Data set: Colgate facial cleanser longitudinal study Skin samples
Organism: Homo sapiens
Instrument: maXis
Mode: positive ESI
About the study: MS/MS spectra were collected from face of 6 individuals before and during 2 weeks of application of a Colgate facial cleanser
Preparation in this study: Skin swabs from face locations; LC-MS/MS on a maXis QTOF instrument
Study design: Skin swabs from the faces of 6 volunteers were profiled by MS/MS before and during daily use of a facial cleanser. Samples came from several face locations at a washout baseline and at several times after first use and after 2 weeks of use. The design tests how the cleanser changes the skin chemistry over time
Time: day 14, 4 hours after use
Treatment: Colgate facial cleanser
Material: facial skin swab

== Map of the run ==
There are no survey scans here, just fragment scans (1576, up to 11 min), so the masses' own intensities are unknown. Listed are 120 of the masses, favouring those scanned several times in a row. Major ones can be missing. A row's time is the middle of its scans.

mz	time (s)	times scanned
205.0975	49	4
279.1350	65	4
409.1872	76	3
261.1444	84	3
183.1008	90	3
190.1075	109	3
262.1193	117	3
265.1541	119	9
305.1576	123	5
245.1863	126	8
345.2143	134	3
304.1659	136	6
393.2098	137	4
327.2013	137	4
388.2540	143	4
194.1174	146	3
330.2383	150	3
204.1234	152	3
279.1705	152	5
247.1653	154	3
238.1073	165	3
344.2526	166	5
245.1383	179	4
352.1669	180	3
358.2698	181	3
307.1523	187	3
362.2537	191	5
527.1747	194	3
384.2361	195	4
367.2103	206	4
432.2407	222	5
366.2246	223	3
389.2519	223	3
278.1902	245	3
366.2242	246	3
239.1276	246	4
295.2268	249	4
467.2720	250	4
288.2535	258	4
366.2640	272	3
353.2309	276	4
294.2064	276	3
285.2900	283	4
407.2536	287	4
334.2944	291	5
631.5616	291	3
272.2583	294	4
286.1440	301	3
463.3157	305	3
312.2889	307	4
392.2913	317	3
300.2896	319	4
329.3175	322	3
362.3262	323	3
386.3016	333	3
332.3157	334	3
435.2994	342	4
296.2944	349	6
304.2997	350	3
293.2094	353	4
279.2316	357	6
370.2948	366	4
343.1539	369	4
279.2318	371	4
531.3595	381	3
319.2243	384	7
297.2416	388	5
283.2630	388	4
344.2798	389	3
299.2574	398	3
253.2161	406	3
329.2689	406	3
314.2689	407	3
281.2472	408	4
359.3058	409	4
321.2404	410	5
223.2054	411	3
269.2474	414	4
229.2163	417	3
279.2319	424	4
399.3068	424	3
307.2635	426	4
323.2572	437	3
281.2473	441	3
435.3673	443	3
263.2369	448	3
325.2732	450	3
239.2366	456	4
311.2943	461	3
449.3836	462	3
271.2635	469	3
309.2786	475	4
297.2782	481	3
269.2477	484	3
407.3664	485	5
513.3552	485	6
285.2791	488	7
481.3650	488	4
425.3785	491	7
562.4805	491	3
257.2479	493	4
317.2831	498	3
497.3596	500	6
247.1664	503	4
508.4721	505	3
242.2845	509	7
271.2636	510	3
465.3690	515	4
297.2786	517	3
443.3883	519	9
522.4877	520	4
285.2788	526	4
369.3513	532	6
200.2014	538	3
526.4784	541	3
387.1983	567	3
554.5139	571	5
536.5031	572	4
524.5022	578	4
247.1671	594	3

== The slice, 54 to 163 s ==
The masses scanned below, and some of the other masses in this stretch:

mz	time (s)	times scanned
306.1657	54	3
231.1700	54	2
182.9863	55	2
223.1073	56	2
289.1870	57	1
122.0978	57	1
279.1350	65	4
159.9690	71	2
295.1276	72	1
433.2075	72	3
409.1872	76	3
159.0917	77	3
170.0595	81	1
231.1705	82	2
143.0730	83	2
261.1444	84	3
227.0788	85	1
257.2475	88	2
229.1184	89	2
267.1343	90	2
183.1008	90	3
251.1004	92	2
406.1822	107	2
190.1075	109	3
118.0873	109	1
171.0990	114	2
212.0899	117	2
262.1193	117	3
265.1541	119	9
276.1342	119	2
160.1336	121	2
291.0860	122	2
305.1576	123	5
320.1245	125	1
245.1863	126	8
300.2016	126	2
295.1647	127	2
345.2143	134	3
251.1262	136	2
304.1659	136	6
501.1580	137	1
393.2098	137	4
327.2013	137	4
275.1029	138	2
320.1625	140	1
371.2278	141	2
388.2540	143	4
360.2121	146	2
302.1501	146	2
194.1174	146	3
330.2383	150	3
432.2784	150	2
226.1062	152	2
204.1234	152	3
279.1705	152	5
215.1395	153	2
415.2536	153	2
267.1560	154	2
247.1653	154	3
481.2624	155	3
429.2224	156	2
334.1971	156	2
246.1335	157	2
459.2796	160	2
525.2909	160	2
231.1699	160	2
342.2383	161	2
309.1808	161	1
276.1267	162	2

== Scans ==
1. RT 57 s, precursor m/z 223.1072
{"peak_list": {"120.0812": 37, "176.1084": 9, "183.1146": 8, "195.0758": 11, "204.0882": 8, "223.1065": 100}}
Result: Likely formula C11H14N2O3 ([M+H]+, ion C11H15N2O3+). Estimated probability 0.92.
Ranked candidates for C11H14N2O3 [M+H]+: Glycyl-phenylalanine, NCC(=O)NC(Cc1ccccc1)C(=O)O (7%); Cc1ccc(N)c(C)c1C(=O)NCC(=O)O (in silico) (4%); something else (89%)
Fragment ions: 223.1065 = C11H15N2O3+ precursor; 195.0758 = C9H11N2O3+; 120.0812 = C8H10N+

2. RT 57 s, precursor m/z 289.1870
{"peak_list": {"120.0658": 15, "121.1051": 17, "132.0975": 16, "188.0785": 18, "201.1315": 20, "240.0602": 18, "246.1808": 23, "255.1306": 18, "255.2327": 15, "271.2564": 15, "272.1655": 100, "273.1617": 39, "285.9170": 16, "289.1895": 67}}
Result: Mass differences fit HNCO to 246.1808. Fragments with one fitting formula: 120.0658 C4H10NO3+.

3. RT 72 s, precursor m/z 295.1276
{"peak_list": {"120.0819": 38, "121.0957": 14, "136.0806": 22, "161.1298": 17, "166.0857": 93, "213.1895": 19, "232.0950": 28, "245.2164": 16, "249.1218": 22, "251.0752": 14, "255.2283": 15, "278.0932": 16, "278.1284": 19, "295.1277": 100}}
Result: [M+H]+ of C14H18N2O5; a weak lead is Glutamylphenylalanine, NC(CCC(=O)NC(Cc1ccccc1)C(=O)O)C(=O)O or something close to it. Estimated probability 0.63. Class: Carboxylic acids and derivatives.
Ranked candidates for C14H18N2O5 [M+H]+: Glutamylphenylalanine, NC(CCC(=O)NC(Cc1ccccc1)C(=O)O)C(=O)O (43%); CC(=O)NC(CO)C(=O)NC(Cc1ccccc1)C(=O)O (7%); something else (50%)
Fragment ions: 295.1277 = C14H19N2O5+ precursor; 249.1218 = C13H17N2O3+; 232.0950 = C13H14NO3+; 166.0857 = C9H12NO2+; 120.0819 = C8H10N+

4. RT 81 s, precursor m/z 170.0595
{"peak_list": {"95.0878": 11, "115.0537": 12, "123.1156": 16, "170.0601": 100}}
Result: Ion formula probably C11H8NO+.

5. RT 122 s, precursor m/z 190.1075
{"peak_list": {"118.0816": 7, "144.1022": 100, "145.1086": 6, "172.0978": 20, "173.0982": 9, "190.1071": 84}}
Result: The ion is C8H16NO4+. Estimated probability 1.00. Class: Carboxylic acids and derivatives.
Fragment ions: 190.1071 = C8H16NO4+ precursor; 172.0978 = C8H14NO3+; 144.1022 = C7H14NO2+

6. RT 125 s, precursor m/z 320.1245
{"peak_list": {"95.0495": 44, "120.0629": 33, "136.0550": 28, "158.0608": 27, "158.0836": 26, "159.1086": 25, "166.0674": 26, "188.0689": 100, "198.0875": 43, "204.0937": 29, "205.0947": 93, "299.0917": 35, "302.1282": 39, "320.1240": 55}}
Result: Ion formula probably C15H18N3O5+.

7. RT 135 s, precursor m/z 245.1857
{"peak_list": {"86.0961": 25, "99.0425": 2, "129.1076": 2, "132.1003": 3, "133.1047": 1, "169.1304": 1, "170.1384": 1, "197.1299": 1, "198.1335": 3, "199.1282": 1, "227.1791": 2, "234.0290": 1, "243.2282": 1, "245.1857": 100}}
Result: Likely formula C12H24N2O3 ([M+H]+, ion C12H25N2O3+). Estimated probability 0.93. Class: Carboxylic acids and derivatives.
Fragment ions: 245.1857 = C12H25N2O3+ precursor; 197.1299 = C10H17N2O2+; 86.0961 = C5H12N+

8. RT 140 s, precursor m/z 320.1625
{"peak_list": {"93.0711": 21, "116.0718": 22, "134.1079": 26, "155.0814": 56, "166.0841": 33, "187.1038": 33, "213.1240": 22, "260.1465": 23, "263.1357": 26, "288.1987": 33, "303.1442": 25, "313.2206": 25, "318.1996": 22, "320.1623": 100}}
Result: Fragments with one fitting formula: 116.0718 C5H10NO2+, 93.0711 C7H9+.

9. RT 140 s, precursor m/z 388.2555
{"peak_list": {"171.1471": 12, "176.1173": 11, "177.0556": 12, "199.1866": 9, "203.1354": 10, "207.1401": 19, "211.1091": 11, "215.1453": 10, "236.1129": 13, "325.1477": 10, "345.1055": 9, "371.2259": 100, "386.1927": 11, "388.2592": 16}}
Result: Likely Octaethylene glycol, OCCOCCOCCOCCOCCOCCOCCOCCO (C16H34O9, [M+NH4]+). A better scan would help confirm this. Estimated probability 0.76.
Ranked candidates for C16H34O9 [M+NH4]+: Octaethylene glycol, OCCOCCOCCOCCOCCOCCOCCOCCO (76%); something else (24%)
Fragment ions: 371.2259 = C16H35O9+; 177.0556 = C10H9O3+

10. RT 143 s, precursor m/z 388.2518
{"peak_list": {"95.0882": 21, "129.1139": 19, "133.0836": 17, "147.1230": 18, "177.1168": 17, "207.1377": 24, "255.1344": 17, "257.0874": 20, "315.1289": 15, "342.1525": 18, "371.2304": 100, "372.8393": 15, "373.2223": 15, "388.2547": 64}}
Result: The ion is C16H38NO9+. A better scan would help confirm this.

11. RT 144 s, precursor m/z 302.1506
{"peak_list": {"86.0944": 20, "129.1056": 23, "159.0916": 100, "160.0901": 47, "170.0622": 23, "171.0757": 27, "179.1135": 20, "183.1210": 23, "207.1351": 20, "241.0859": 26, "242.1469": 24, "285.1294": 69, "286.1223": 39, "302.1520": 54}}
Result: Ion formula probably C16H20N3O3+. A better scan would help confirm this. Much of the strong signal is not assigned to this ion.

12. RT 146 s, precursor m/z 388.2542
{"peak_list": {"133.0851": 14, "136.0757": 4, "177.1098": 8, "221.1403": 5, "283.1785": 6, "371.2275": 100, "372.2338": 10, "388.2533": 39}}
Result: Likely Octaethylene glycol, OCCOCCOCCOCCOCCOCCOCCOCCO (C16H34O9, [M+NH4]+). Estimated probability 0.86. Class: Organooxygen compounds.
Ranked candidates for C16H34O9 [M+NH4]+: Octaethylene glycol, OCCOCCOCCOCCOCCOCCOCCOCCO (86%); something else (14%)
Fragment ions: 388.2533 = C16H38NO9+ precursor; 371.2275 = C16H35O9+; 133.0851 = C6H13O3+ from *CCOCCOCCO

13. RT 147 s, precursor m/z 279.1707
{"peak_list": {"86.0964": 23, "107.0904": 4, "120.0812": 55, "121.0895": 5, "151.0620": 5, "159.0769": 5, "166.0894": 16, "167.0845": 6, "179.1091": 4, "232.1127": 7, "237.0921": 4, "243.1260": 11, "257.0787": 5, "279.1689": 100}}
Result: [M+H]+ of C15H22N2O3; a weak lead is H-Leu-Phe-OH, CC(C)CC(N)C(=O)NC(Cc1ccccc1)C(=O)O or something close to it. Estimated probability 0.58. Class: Carboxylic acids and derivatives.
Ranked candidates for C15H22N2O3 [M+H]+: H-Leu-Phe-OH, CC(C)CC(N)C(=O)NC(Cc1ccccc1)C(=O)O (18%); H-Ile-Phe, CCC(C)C(N)C(=O)NC(Cc1ccccc1)C(=O)O (7%); something else (75%)
Fragment ions: 279.1689 = C15H23N2O3+ precursor; 167.0845 = C13H11+; 159.0769 = C6H11N2O3+; 120.0812 = C8H10N+; 86.0964 = C5H12N+

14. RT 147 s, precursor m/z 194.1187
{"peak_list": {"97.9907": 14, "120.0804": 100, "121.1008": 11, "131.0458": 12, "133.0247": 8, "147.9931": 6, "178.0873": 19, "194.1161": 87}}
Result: Ion formula probably C11H16NO2+. A better scan would help confirm this. Estimated probability 0.71.
Fragment ions: 194.1161 = C11H16NO2+ precursor; 178.0873 = C10H12NO2+; 121.1008 = C9H13+; 120.0804 = C8H10N+

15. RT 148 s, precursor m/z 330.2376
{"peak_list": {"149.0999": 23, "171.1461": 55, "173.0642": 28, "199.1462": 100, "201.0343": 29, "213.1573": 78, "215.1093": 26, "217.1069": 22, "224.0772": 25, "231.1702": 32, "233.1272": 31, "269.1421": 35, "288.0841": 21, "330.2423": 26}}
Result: No annotation.

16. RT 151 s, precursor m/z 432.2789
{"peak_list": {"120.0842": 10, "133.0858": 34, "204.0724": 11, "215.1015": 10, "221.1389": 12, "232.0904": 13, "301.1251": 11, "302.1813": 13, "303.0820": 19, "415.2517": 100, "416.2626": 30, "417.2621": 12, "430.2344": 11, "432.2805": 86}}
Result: Ion formula probably C18H42NO10+. Another ion of the same compound would help confirm this.

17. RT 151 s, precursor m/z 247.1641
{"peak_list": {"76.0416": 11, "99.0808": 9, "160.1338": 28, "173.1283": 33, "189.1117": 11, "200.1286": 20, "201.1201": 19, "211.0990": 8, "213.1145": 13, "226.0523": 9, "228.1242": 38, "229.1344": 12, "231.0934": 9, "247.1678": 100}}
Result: Tentative formulas, best first: C11H23N2O4+, score 0.13.

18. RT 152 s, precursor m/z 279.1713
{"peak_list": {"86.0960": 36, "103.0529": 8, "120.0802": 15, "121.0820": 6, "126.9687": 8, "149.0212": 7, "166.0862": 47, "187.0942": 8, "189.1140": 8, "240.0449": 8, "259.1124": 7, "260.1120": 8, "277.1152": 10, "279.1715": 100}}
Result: [M+H]+ of C15H22N2O3; a weak lead is H-Ile-Phe, CCC(C)C(N)C(=O)NC(Cc1ccccc1)C(=O)O or something close to it. Estimated probability 0.58. Class: Carboxylic acids and derivatives.
Ranked candidates for C15H22N2O3 [M+H]+: H-Ile-Phe, CCC(C)C(N)C(=O)NC(Cc1ccccc1)C(=O)O (15%); H-Leu-Phe-OH, CC(C)CC(N)C(=O)NC(Cc1ccccc1)C(=O)O (14%); something else (71%)
Fragment ions: 279.1715 = C15H23N2O3+ precursor; 166.0862 = C9H12NO2+; 120.0802 = C8H10N+; 103.0529 = C8H7+; 86.0960 = C5H12N+

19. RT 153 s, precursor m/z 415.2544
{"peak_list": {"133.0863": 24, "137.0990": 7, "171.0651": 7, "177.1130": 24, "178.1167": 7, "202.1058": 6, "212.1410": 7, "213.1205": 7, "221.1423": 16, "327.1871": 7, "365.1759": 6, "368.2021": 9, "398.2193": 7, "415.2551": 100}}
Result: The ion is C18H39O10+. A better scan would help confirm this.

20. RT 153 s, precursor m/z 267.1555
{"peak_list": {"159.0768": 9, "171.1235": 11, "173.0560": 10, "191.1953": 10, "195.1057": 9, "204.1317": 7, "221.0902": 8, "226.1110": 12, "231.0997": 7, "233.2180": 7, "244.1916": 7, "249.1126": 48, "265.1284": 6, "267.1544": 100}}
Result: The ion is C13H24NaO4+. A better scan would help confirm this.

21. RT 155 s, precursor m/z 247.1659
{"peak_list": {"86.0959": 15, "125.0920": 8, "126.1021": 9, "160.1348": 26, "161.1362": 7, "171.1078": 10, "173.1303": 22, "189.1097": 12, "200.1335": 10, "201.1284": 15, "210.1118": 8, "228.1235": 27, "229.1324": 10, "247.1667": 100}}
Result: Fragments with one fitting formula: 86.0959 C5H12N+. Possible markers: 86.0959 (leucine or isoleucine immonium).

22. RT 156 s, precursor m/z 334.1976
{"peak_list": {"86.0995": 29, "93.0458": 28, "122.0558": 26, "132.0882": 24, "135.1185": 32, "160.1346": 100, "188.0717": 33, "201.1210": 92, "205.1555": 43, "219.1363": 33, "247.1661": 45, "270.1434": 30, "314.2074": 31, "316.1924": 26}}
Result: The ion is C14H28N3O6+. A better scan would help confirm this.

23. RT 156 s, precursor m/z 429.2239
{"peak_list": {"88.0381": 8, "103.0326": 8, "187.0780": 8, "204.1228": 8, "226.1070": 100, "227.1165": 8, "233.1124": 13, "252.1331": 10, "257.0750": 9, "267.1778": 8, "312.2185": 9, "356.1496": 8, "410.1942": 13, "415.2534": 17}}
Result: [2M+Na]+ of C9H17NO4; a weak lead is 3-hydroxypropionyl leucine, CC(C)CC(NC(=O)CCO)C(=O)O or something close to it. Another ion of the same compound would help confirm this. Estimated probability 0.55.
Fragment ions: 312.2185 = C17H30NO4+; 257.0750 = C8H14N2NaO6+; 226.1070 = C11H16NO4+; 204.1228 = C9H18NO4+; 88.0381 = C3H6NO2+

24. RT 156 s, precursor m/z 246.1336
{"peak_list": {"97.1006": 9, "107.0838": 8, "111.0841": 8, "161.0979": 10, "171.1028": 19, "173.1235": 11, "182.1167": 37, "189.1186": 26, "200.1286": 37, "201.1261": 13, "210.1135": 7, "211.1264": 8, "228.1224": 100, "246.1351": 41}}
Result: Likely formula C11H19NO5 ([M+H]+, ion C11H20NO5+). Estimated probability 0.91. Class: Carboxylic acids and derivatives.
Fragment ions: 246.1351 = C11H20NO5+ precursor; 228.1224 = C11H18NO4+; 210.1135 = C11H16NO3+; 200.1286 = C10H18NO3+; 182.1167 = C10H16NO2+; 171.1028 = C9H15O3+; 97.1006 = C7H13+

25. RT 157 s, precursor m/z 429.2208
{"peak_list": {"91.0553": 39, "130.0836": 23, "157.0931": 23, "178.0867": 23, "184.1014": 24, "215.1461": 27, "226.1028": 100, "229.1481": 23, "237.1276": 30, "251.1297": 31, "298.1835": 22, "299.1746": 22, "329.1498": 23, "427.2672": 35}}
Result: Ion formula probably C18H34N2NaO8+. Another ion of the same compound would help confirm this.

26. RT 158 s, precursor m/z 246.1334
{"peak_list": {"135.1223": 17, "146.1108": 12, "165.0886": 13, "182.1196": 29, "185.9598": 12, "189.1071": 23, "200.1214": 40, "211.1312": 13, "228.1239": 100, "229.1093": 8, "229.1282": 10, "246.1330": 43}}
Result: The ion is C11H20NO5+. A better scan would help confirm this.

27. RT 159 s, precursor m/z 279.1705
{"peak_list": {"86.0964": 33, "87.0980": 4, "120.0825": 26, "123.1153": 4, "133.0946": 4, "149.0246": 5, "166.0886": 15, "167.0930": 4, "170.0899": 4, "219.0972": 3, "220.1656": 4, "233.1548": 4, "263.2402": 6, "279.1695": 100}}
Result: Likely formula C15H22N2O3 ([M+H]+, ion C15H23N2O3+).

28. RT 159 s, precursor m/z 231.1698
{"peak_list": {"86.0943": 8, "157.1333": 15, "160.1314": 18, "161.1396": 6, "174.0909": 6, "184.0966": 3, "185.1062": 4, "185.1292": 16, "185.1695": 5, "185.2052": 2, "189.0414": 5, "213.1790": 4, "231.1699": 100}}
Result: Ion formula probably C11H23N2O3+. This spectrum alone may not be enough to confirm it.

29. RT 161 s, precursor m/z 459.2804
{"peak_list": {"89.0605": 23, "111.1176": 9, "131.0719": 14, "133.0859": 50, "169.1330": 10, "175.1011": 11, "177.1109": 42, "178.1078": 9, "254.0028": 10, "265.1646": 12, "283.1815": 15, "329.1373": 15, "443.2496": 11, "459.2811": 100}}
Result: Likely decaethylene glycol, OCCOCCOCCOCCOCCOCCOCCOCCOCCOCCO (C20H42O11, [M+H]+).

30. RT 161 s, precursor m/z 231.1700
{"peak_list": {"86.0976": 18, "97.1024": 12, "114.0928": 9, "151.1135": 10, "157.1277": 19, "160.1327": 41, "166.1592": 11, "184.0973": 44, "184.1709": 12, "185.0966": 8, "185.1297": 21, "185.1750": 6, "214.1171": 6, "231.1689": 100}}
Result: Ion formula probably C11H23N2O3+. This spectrum alone may not be enough to confirm it.

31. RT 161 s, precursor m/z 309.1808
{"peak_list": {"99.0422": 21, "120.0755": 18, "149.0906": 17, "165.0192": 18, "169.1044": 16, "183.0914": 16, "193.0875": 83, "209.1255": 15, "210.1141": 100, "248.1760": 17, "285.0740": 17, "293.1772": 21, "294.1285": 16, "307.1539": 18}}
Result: Tentative formulas, best first: C16H25N2O4+, score 0.70. If right, neutral C16H24N2O4, [M+H]+. Under C16H25N2O4+: assigned ions: 210.1141 C11H16NO3+, 193.0875 C11H13O3+, 165.0192 C8H5O4+.

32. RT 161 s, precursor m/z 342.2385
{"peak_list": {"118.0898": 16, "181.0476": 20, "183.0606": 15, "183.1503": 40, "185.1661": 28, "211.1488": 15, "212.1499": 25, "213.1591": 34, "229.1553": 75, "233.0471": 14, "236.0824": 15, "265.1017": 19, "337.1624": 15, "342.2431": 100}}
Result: Tentative formulas, best first: C17H32N3O4+, score 0.13.

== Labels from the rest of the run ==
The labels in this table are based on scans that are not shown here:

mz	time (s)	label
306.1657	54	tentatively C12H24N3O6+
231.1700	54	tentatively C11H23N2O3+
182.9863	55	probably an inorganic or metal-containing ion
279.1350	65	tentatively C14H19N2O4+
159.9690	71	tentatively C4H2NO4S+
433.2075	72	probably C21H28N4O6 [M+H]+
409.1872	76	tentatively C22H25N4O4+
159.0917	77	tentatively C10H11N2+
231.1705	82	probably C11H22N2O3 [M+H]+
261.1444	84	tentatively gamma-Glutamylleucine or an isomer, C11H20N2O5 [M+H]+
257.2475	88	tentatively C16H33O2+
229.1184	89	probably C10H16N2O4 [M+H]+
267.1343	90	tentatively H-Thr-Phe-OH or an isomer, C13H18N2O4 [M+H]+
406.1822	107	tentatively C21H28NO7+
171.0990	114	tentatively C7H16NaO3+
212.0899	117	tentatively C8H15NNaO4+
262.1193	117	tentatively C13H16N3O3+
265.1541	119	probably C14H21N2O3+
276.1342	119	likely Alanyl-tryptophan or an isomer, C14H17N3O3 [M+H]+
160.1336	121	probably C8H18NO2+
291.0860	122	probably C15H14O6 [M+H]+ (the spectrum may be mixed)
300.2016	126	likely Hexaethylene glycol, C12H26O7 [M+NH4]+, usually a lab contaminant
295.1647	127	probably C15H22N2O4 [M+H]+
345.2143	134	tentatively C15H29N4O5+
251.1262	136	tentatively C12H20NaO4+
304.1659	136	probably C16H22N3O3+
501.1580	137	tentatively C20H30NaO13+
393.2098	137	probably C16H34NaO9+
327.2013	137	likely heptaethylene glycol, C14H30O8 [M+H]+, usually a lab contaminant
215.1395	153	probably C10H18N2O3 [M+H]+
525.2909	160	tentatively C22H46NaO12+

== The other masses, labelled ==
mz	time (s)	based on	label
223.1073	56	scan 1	probably C11H14N2O3 [M+H]+
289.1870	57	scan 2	unassigned
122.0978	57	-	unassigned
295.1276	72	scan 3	tentatively Glutamylphenylalanine or an isomer, C14H18N2O5 [M+H]+
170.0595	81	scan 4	tentatively C11H8NO+
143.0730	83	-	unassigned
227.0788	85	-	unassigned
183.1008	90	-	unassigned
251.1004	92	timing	probably [M+Na]+ of the molecule that gives 229.1184 (C10H16N2O4)
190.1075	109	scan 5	C8H16NO4+
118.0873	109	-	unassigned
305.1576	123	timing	probably [M+Na]+ of the molecule that gives 300.2016 (likely Hexaethylene glycol), usually a lab contaminant
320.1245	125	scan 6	tentatively C15H18N3O5+
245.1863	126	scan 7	probably C12H24N2O3 [M+H]+
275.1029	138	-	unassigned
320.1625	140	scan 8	unassigned
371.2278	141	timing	probably [M+H]+ of the molecule that gives 388.2540 (likely Octaethylene glycol), usually a lab contaminant
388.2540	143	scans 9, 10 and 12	likely Octaethylene glycol, C16H34O9 [M+NH4]+, usually a lab contaminant
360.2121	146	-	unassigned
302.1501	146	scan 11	tentatively C16H20N3O3+ (the spectrum may be mixed)
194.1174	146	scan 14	tentatively C11H16NO2+
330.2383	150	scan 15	unassigned
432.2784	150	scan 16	tentatively C18H42NO10+
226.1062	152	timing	probably [M+Na]+ of the molecule that gives 429.2224 (tentatively 3-hydroxypropionyl leucine or an isomer)
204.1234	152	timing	probably [M+H]+ of the molecule that gives 429.2224 (tentatively 3-hydroxypropionyl leucine or an isomer)
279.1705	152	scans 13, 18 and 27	tentatively H-Leu-Phe-OH or an isomer, C15H22N2O3 [M+H]+
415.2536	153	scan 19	probably C18H39O10+, in a PEG-type series, so probably a contaminant
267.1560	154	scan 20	probably C13H24NaO4+
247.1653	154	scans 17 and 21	unassigned
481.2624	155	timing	probably [M+Na]+ of the molecule that gives 459.2796 (likely decaethylene glycol), usually a lab contaminant
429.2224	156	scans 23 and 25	tentatively 3-hydroxypropionyl leucine or an isomer, C9H17NO4 [2M+Na]+
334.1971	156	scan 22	probably C14H28N3O6+
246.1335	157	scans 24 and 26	probably C11H19NO5 [M+H]+
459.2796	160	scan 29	likely decaethylene glycol, C20H42O11 [M+H]+, usually a lab contaminant
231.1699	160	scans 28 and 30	tentatively C11H23N2O3+
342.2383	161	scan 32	unassigned
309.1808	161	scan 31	unassigned
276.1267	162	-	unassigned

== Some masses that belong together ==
- At 89 s, 2 masses probably come from one molecule, C10H16N2O4: 229.1184 [M+H]+ and 251.1004 [M+Na]+.
- At 126 s, 2 masses probably come from one molecule, likely Hexaethylene glycol (C12H26O7), usually a lab contaminant: 300.2016 [M+NH4]+ and 305.1576 [M+Na]+.
- At 143 s, 2 masses probably come from one molecule, likely Octaethylene glycol (C16H34O9), usually a lab contaminant: 388.2540 [M+NH4]+ and 371.2278 [M+H]+.
- At 156 s, 3 masses probably come from one molecule, tentatively 3-hydroxypropionyl leucine or an isomer (C9H17NO4): 429.2224 [2M+Na]+, 204.1234 [M+H]+ and 226.1062 [M+Na]+.
- At 160 s, 2 masses probably come from one molecule, likely decaethylene glycol (C20H42O11), usually a lab contaminant: 459.2796 [M+H]+ and 481.2624 [M+Na]+.